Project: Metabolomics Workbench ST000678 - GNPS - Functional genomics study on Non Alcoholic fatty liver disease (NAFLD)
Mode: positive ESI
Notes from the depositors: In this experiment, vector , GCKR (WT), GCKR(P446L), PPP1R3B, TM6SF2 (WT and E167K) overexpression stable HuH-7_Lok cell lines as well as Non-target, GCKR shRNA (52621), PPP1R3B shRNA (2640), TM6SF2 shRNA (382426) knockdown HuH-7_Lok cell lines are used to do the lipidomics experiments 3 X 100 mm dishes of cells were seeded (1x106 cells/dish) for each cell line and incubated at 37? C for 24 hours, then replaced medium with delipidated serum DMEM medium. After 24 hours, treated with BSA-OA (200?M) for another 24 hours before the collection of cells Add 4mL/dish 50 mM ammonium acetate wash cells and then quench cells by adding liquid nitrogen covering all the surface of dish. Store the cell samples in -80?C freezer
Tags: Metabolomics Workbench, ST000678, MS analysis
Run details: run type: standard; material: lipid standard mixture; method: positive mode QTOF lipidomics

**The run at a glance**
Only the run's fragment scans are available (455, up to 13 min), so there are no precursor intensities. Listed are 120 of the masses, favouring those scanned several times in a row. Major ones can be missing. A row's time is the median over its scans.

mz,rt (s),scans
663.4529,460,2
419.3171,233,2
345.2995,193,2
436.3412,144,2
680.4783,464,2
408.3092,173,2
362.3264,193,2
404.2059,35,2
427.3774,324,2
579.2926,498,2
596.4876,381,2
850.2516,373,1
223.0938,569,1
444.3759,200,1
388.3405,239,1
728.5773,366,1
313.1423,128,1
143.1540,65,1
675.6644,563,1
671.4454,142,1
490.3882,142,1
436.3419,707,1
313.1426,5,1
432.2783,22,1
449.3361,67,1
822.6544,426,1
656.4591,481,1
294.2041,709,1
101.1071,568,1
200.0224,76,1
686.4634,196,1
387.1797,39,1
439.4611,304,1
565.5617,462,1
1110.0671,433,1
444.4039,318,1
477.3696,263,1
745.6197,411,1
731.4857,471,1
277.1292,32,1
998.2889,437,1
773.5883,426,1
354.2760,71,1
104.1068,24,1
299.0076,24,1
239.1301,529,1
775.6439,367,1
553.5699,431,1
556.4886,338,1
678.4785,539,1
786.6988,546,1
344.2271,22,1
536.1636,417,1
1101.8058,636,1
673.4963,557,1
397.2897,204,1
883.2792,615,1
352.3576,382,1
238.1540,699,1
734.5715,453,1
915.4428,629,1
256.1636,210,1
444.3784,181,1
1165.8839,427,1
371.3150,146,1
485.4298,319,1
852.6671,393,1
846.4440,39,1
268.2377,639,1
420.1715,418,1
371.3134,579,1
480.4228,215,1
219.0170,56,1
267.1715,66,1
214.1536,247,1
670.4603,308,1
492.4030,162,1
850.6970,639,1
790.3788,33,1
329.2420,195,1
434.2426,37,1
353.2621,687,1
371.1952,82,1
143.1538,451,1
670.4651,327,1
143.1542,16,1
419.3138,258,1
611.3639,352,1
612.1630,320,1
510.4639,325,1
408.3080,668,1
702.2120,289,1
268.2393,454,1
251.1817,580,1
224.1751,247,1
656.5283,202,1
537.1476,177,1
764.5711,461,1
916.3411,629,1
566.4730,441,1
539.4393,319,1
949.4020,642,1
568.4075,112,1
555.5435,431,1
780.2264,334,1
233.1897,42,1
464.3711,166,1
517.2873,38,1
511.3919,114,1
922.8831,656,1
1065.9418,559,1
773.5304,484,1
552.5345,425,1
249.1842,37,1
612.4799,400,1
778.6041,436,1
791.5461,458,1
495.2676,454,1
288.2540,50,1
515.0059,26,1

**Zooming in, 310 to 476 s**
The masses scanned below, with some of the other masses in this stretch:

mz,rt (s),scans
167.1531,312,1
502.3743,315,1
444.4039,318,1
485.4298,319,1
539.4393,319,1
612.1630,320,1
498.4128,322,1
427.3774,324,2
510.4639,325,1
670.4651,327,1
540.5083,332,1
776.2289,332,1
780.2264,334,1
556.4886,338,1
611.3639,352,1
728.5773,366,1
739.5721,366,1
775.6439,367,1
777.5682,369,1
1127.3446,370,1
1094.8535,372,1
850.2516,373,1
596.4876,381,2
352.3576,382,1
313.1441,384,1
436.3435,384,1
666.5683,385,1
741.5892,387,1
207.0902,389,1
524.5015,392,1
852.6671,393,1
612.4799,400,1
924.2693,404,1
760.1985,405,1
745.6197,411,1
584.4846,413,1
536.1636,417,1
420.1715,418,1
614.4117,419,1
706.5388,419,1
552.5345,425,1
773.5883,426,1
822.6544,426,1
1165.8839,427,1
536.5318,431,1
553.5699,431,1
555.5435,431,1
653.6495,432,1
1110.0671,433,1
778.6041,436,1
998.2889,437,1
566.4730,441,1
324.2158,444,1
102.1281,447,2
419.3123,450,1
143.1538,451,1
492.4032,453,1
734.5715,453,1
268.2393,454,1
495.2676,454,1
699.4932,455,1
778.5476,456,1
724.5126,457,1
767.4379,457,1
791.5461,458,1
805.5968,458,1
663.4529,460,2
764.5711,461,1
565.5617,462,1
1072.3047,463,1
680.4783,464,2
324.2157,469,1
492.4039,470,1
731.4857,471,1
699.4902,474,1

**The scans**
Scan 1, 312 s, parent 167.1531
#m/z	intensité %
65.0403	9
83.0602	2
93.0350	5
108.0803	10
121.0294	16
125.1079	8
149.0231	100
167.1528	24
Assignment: Precursor loses C3H9N to 108.0803. Low-mass fragments fit 125.1079 C7H13N2+.

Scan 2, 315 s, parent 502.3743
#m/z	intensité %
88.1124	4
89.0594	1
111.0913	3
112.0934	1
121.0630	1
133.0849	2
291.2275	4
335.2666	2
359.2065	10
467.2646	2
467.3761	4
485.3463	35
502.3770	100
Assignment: [M+NH4]+ of C27H48O7; a weak lead is CCCCCCC(C)(C)c1ccc(OCCOCCOCCOCCOCCOCCO)cc1 or something close to it.
Ranked candidates for C27H48O7 [M+NH4]+: CCCCCCC(C)(C)c1ccc(OCCOCCOCCOCCOCCOCCO)cc1 23%; CCCCCCCCCc1ccc(OCCOCCOCCOCCOCCOCCO)cc1 19%; other 58%
Peaks: 359.2065 C18H31O7+; 485.3463 C27H49O7+ (NH3 lost); 502.3770 precursor

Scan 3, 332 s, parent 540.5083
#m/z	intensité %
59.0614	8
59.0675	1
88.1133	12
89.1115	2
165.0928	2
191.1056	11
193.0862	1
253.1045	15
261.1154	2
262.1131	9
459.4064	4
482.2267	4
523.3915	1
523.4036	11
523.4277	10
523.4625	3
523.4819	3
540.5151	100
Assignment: Precursor loses NH3 to 523.4819. Low-mass fragments fit 88.1133 C5H14N+, 59.0614 C2H7N2+.

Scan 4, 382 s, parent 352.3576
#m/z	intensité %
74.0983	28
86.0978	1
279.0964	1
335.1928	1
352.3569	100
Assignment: Best ion formula, uncertain: C23H46NO+.

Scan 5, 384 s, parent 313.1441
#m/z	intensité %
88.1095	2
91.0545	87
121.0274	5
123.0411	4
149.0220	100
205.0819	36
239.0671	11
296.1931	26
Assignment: [M+H]+ of C19H20O4; probably Benzyl butyl phthalate, CCCCOC(=O)c1ccccc1C(=O)OCc1ccccc1 or a near isomer. Class: Benzene and substituted derivatives.
Ranked candidates for C19H20O4 [M+H]+: Benzyl butyl phthalate, CCCCOC(=O)c1ccccc1C(=O)OCc1ccccc1 45%; other 55%
Peaks: 91.0545 C7H7+; 121.0274 C7H5O2+; 149.0220 C8H5O3+

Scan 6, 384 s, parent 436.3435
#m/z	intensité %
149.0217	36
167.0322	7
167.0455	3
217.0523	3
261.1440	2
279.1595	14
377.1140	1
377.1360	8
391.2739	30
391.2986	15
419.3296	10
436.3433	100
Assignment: Likely formula C26H42O4 ([M+NH4]+, ion C26H46NO4+).

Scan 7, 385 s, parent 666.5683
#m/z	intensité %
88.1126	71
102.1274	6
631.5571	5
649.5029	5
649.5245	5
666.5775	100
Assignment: Tentative formulas, best first: C40H76NO6+, score 0.30. Low-mass fragments fit 102.1274 C6H16N+, 88.1126 C5H14N+.

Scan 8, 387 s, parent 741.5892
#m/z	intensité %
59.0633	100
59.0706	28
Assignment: Best ion formula, uncertain: C40H83N2NaO6P+. Another ion of the same compound would help confirm this.

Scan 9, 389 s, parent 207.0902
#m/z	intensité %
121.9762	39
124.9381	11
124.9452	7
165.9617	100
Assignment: Reads as inorganic or metal-containing ion.

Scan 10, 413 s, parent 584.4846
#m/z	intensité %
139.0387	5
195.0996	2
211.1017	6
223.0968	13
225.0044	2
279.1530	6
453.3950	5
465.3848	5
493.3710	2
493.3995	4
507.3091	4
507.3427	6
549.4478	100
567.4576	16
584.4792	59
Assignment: Precursor loses NH3 to 567.4576, H2O + NH3 to 549.4478.

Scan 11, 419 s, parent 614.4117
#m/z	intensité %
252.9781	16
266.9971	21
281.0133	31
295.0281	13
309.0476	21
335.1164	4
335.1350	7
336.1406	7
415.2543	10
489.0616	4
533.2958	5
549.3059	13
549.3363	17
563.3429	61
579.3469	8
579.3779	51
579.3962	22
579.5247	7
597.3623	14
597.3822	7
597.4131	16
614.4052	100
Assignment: Precursor loses NH3 to 597.3822, H2O + NH3 to 579.3779.

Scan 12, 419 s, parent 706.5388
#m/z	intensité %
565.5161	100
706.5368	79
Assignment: Best ion formula, uncertain: C38H77NO8P+. Class: Glycerophospholipids.
Peaks: 565.5161 C36H69O4+; 706.5368 precursor

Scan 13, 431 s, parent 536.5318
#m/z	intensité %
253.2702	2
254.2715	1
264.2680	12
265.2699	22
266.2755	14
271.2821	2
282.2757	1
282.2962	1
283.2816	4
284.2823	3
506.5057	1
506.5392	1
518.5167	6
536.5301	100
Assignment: Best ion formula, uncertain: C35H68NO2+. What was isolated is the M+2 isotope of that ion.

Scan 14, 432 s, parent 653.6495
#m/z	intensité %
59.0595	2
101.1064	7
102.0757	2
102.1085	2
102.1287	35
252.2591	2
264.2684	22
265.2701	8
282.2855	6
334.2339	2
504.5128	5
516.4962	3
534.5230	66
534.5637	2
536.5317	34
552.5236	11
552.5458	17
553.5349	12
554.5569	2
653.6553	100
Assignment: Low-mass fragments fit 102.1287 C6H16N+, 101.1064 C5H13N2+.

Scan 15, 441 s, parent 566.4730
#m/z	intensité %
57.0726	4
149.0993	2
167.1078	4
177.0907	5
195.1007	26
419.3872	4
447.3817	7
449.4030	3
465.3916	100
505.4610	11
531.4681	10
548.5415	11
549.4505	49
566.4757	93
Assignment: Tentative formulas, best first: C34H64NO5+, score 0.16.

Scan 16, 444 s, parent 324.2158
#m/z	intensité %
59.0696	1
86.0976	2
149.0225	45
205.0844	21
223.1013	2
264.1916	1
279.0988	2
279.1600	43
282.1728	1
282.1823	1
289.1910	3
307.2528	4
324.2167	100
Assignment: Tentative formulas, best first: C18H30NO4+, score 0.60. Assuming C18H30NO4+: fragment formulas: 279.1600 C16H23O4+, 149.0225 C8H5O3+.

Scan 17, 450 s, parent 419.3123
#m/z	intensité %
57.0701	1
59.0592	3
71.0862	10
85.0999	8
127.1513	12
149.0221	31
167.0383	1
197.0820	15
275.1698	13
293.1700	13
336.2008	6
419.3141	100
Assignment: [M+H]+ of C26H42O4; probably Diisononyl phthalate, CC(C)CCCCCCOC(=O)c1ccccc1C(=O)OCCCCCCC(C)C or a near isomer. Class: Benzene and substituted derivatives.
Peaks: 71.0862 C5H11+; 85.0999 C6H13+; 149.0221 C8H5O3+; 197.0820 C10H13O4+; 419.3141 precursor

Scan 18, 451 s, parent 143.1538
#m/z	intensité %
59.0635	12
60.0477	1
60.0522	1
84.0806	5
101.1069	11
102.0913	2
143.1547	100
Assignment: Likely formula C8H18N2 ([M+H]+, ion C8H19N2+).
Ranked candidates for C8H18N2 [M+H]+: N,N'-di(propan-2-yl)ethene-1,2-diamine, CC(C)NC=CNC(C)C 6%; N,N'-di(propan-2-yl)ethanimidamide, CC(=NC(C)C)NC(C)C 6%; other 88%
Peaks: 84.0806 C5H10N+ (C3H9N lost); 101.1069 C5H13N2+ (C3H6 lost); 143.1547 precursor

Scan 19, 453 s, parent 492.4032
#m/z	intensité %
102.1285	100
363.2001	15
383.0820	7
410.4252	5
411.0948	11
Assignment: Tentative formulas, best first: C30H54NO4+, score 0.24. Low-mass fragments fit 102.1285 C6H16N+.

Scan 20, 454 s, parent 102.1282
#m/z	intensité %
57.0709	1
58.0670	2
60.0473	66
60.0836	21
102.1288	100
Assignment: Best ion formula, uncertain: C6H16N+.

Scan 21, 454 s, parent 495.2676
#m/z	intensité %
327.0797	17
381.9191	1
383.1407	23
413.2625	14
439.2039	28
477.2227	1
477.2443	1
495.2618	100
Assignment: Tentatively tris(4-tert-butylphenyl) phosphate, CC(C)(C)c1ccc(OP(=O)(Oc2ccc(C(C)(C)C)cc2)Oc2ccc(C(C)(C)C)cc2)cc1 (C30H39O4P, [M+H]+). Class: Organic phosphoric acids and derivatives.
Ranked candidates for C30H39O4P [M+H]+: tris(4-tert-butylphenyl) phosphate, CC(C)(C)c1ccc(OP(=O)(Oc2ccc(C(C)(C)C)cc2)Oc2ccc(C(C)(C)C)cc2)cc1 50%; Tris(tert-butylphenyl) phosphate, CC(C)(C)c1ccccc1OP(=O)(Oc1ccccc1C(C)(C)C)Oc1ccccc1C(C)(C)C 9%; tris[4-(2-methylpropyl)phenyl] phosphate, CC(C)Cc1ccc(OP(=O)(Oc2ccc(CC(C)C)cc2)Oc2ccc(CC(C)C)cc2)cc1 6%; other 35%
Peaks: 327.0797 C18H16O4P+; 383.1407 C22H24O4P+; 439.2039 C26H32O4P+ (C4H8 lost); 495.2618 precursor

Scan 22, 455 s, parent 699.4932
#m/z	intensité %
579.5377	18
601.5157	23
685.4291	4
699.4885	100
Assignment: Likely formula C37H73O8P ([M+Na]+, ion C37H73NaO8P+). Class: Glycerophospholipids. This scan alone may not settle the call.
Peaks: 601.5157 C37H70NaO4+ (H3PO4 lost); 699.4885 precursor

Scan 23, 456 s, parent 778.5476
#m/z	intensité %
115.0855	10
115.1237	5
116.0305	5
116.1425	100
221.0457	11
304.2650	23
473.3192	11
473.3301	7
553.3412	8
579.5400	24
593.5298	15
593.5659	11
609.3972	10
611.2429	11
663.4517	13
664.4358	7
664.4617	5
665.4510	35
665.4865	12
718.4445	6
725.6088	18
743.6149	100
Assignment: Low-mass fragments fit 116.1425 C7H18N+, 115.1237 C6H15N2+, 115.0855 C5H11N2O+.

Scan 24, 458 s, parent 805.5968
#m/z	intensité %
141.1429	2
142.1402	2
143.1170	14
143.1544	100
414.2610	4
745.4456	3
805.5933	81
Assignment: Best ion formula, uncertain: C47H83NO7P+. What was isolated is the M+1 isotope of that ion.

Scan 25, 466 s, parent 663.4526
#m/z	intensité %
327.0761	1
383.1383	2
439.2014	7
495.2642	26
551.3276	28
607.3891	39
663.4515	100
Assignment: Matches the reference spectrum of Tris(2,4-di-tert-butylphenyl)phosphate. Formula C42H63O4P, ion [M+H]+, structure CC(C)(C)c1ccc(OP(=O)(Oc2ccc(C(C)(C)C)cc2C(C)(C)C)Oc2ccc(C(C)(C)C)cc2C(C)(C)C)c(C(C)(C)C)c1. Compound class: Organic acids and derivatives > Organic phosphoric acids and derivatives.
Peaks: 383.1383 C22H24O4P+; 439.2014 C26H32O4P+; 495.2642 C30H40O4P+; 551.3276 C34H48O4P+; 607.3891 C38H56O4P+ (C4H8 lost); 663.4515 precursor

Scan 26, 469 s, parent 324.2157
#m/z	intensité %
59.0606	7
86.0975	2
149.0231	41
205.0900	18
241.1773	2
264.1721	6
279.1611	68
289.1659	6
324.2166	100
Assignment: Tentative formulas, best first: C18H30NO4+, score 0.68. The first would be C18H29NO4 as [M+H]+. Assuming C18H30NO4+: assigned product ions: 279.1611 C16H23O4+, 149.0231 C8H5O3+.

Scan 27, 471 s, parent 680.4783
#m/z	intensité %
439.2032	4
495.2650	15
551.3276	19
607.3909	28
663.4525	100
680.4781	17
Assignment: Elutes with scan 25, and together they fit one molecule, C42H63O4P, as [M+H]+ there and [M+NH4]+ here. Tentatively Tris(2,4-di-tert-butylphenyl)phosphate, CC(C)(C)c1ccc(OP(=O)(Oc2ccc(C(C)(C)C)cc2C(C)(C)C)Oc2ccc(C(C)(C)C)cc2C(C)(C)C)c(C(C)(C)C)c1 (C42H63O4P, [M+NH4]+). Class: Organic phosphoric acids and derivatives.
Ranked candidates for C42H63O4P [M+NH4]+: Tris(2,4-di-tert-butylphenyl)phosphate, CC(C)(C)c1ccc(OP(=O)(Oc2ccc(C(C)(C)C)cc2C(C)(C)C)Oc2ccc(C(C)(C)C)cc2C(C)(C)C)c(C(C)(C)C)c1 59%; tris(3,5-ditert-butylphenyl) phosphate, CC(C)(C)c1cc(OP(=O)(Oc2cc(C(C)(C)C)cc(C(C)(C)C)c2)Oc2cc(C(C)(C)C)cc(C(C)(C)C)c2)cc(C(C)(C)C)c1 4%; other 37%
Peaks: 495.2650 C30H40O4P+; 551.3276 C34H48O4P+; 607.3909 C38H56O4P+ (C4H11N lost); 663.4525 C42H64O4P+ (NH3 lost); 680.4781 precursor

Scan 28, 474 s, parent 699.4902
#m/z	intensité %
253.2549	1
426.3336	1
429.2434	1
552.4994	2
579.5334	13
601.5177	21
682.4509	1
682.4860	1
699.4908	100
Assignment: Likely formula C37H73O8P ([M+Na]+, ion C37H73NaO8P+).
Peaks: 579.5334 C35H72NaO4+; 601.5177 C37H70NaO4+ (H3PO4 lost); 699.4908 precursor

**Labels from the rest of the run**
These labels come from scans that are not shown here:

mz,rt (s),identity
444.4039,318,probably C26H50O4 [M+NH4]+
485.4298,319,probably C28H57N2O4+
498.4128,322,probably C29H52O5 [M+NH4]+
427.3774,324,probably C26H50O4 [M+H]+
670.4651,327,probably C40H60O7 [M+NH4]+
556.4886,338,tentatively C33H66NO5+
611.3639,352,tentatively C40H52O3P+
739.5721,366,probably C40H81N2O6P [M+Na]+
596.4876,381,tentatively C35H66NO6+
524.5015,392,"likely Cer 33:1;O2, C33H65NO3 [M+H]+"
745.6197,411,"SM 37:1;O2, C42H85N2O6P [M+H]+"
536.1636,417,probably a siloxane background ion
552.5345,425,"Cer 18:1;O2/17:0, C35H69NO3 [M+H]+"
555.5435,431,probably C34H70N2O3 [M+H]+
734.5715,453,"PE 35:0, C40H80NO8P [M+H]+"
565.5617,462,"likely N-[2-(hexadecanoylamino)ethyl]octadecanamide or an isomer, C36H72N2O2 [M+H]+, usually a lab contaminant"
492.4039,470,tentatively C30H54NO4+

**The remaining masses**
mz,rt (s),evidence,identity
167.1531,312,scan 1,unknown
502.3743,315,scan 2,"tentatively CCCCCCC(C)(C)c1ccc(OCCOCCOCCOCCOCCOCCO)cc1 or an isomer, C27H48O7 [M+NH4]+, usually a lab contaminant"
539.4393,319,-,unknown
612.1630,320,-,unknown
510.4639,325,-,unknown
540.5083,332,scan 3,unknown
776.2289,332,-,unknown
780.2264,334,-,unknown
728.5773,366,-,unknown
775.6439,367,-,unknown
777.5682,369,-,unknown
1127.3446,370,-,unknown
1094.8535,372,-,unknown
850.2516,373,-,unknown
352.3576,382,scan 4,tentatively C23H46NO+
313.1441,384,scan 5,"likely Benzyl butyl phthalate or an isomer, C19H20O4 [M+H]+, usually a lab contaminant"
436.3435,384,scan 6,probably C26H42O4 [M+NH4]+
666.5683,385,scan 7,unknown
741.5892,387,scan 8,tentatively C40H83N2NaO6P+
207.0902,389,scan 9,probably an inorganic or metal-containing ion
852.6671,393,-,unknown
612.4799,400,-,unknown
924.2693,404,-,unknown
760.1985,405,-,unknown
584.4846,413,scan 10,unknown
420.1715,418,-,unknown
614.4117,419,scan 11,unknown
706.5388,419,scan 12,tentatively C38H77NO8P+
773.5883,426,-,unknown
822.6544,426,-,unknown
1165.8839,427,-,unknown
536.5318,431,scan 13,perhaps an isotope peak of C35H68NO2+
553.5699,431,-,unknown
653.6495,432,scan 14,unknown
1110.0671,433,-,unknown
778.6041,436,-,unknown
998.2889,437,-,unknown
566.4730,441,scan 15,unknown
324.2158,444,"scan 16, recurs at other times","unknown (perhaps background, or a peak's tail)"
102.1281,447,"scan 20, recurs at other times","tentatively C6H16N+ (perhaps background, or a peak's tail)"
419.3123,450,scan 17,"likely Diisononyl phthalate or an isomer, C26H42O4 [M+H]+, usually a lab contaminant"
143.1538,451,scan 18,probably C8H18N2 [M+H]+
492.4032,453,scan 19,unknown
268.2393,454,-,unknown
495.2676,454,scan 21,"tentatively tris(4-tert-butylphenyl) phosphate, C30H39O4P [M+H]+, usually a lab contaminant"
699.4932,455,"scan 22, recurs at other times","probably C37H73O8P [M+Na]+ (perhaps background, or a peak's tail)"
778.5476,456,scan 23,unknown
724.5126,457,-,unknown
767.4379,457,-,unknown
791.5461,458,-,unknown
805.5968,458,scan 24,perhaps an isotope peak of C47H83NO7P+
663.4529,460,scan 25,"putatively Tris(2,4-di-tert-butylphenyl)phosphate, C42H63O4P [M+H]+, usually a lab contaminant"
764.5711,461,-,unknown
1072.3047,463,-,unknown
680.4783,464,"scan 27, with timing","probably [M+NH4]+ of the molecule that gives 663.4529 (putatively Tris(2,4-di-tert-butylphenyl)phosphate), usually a lab contaminant"
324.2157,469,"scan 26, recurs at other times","unknown (perhaps background, or a peak's tail)"
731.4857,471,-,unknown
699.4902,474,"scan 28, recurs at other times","probably C37H73O8P [M+Na]+ (perhaps background, or a peak's tail)"

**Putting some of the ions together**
- At 460 s, 2 masses probably come from one molecule, putatively Tris(2,4-di-tert-butylphenyl)phosphate (C42H63O4P), usually a lab contaminant: 663.4529 [M+H]+ and 680.4783 [M+NH4]+.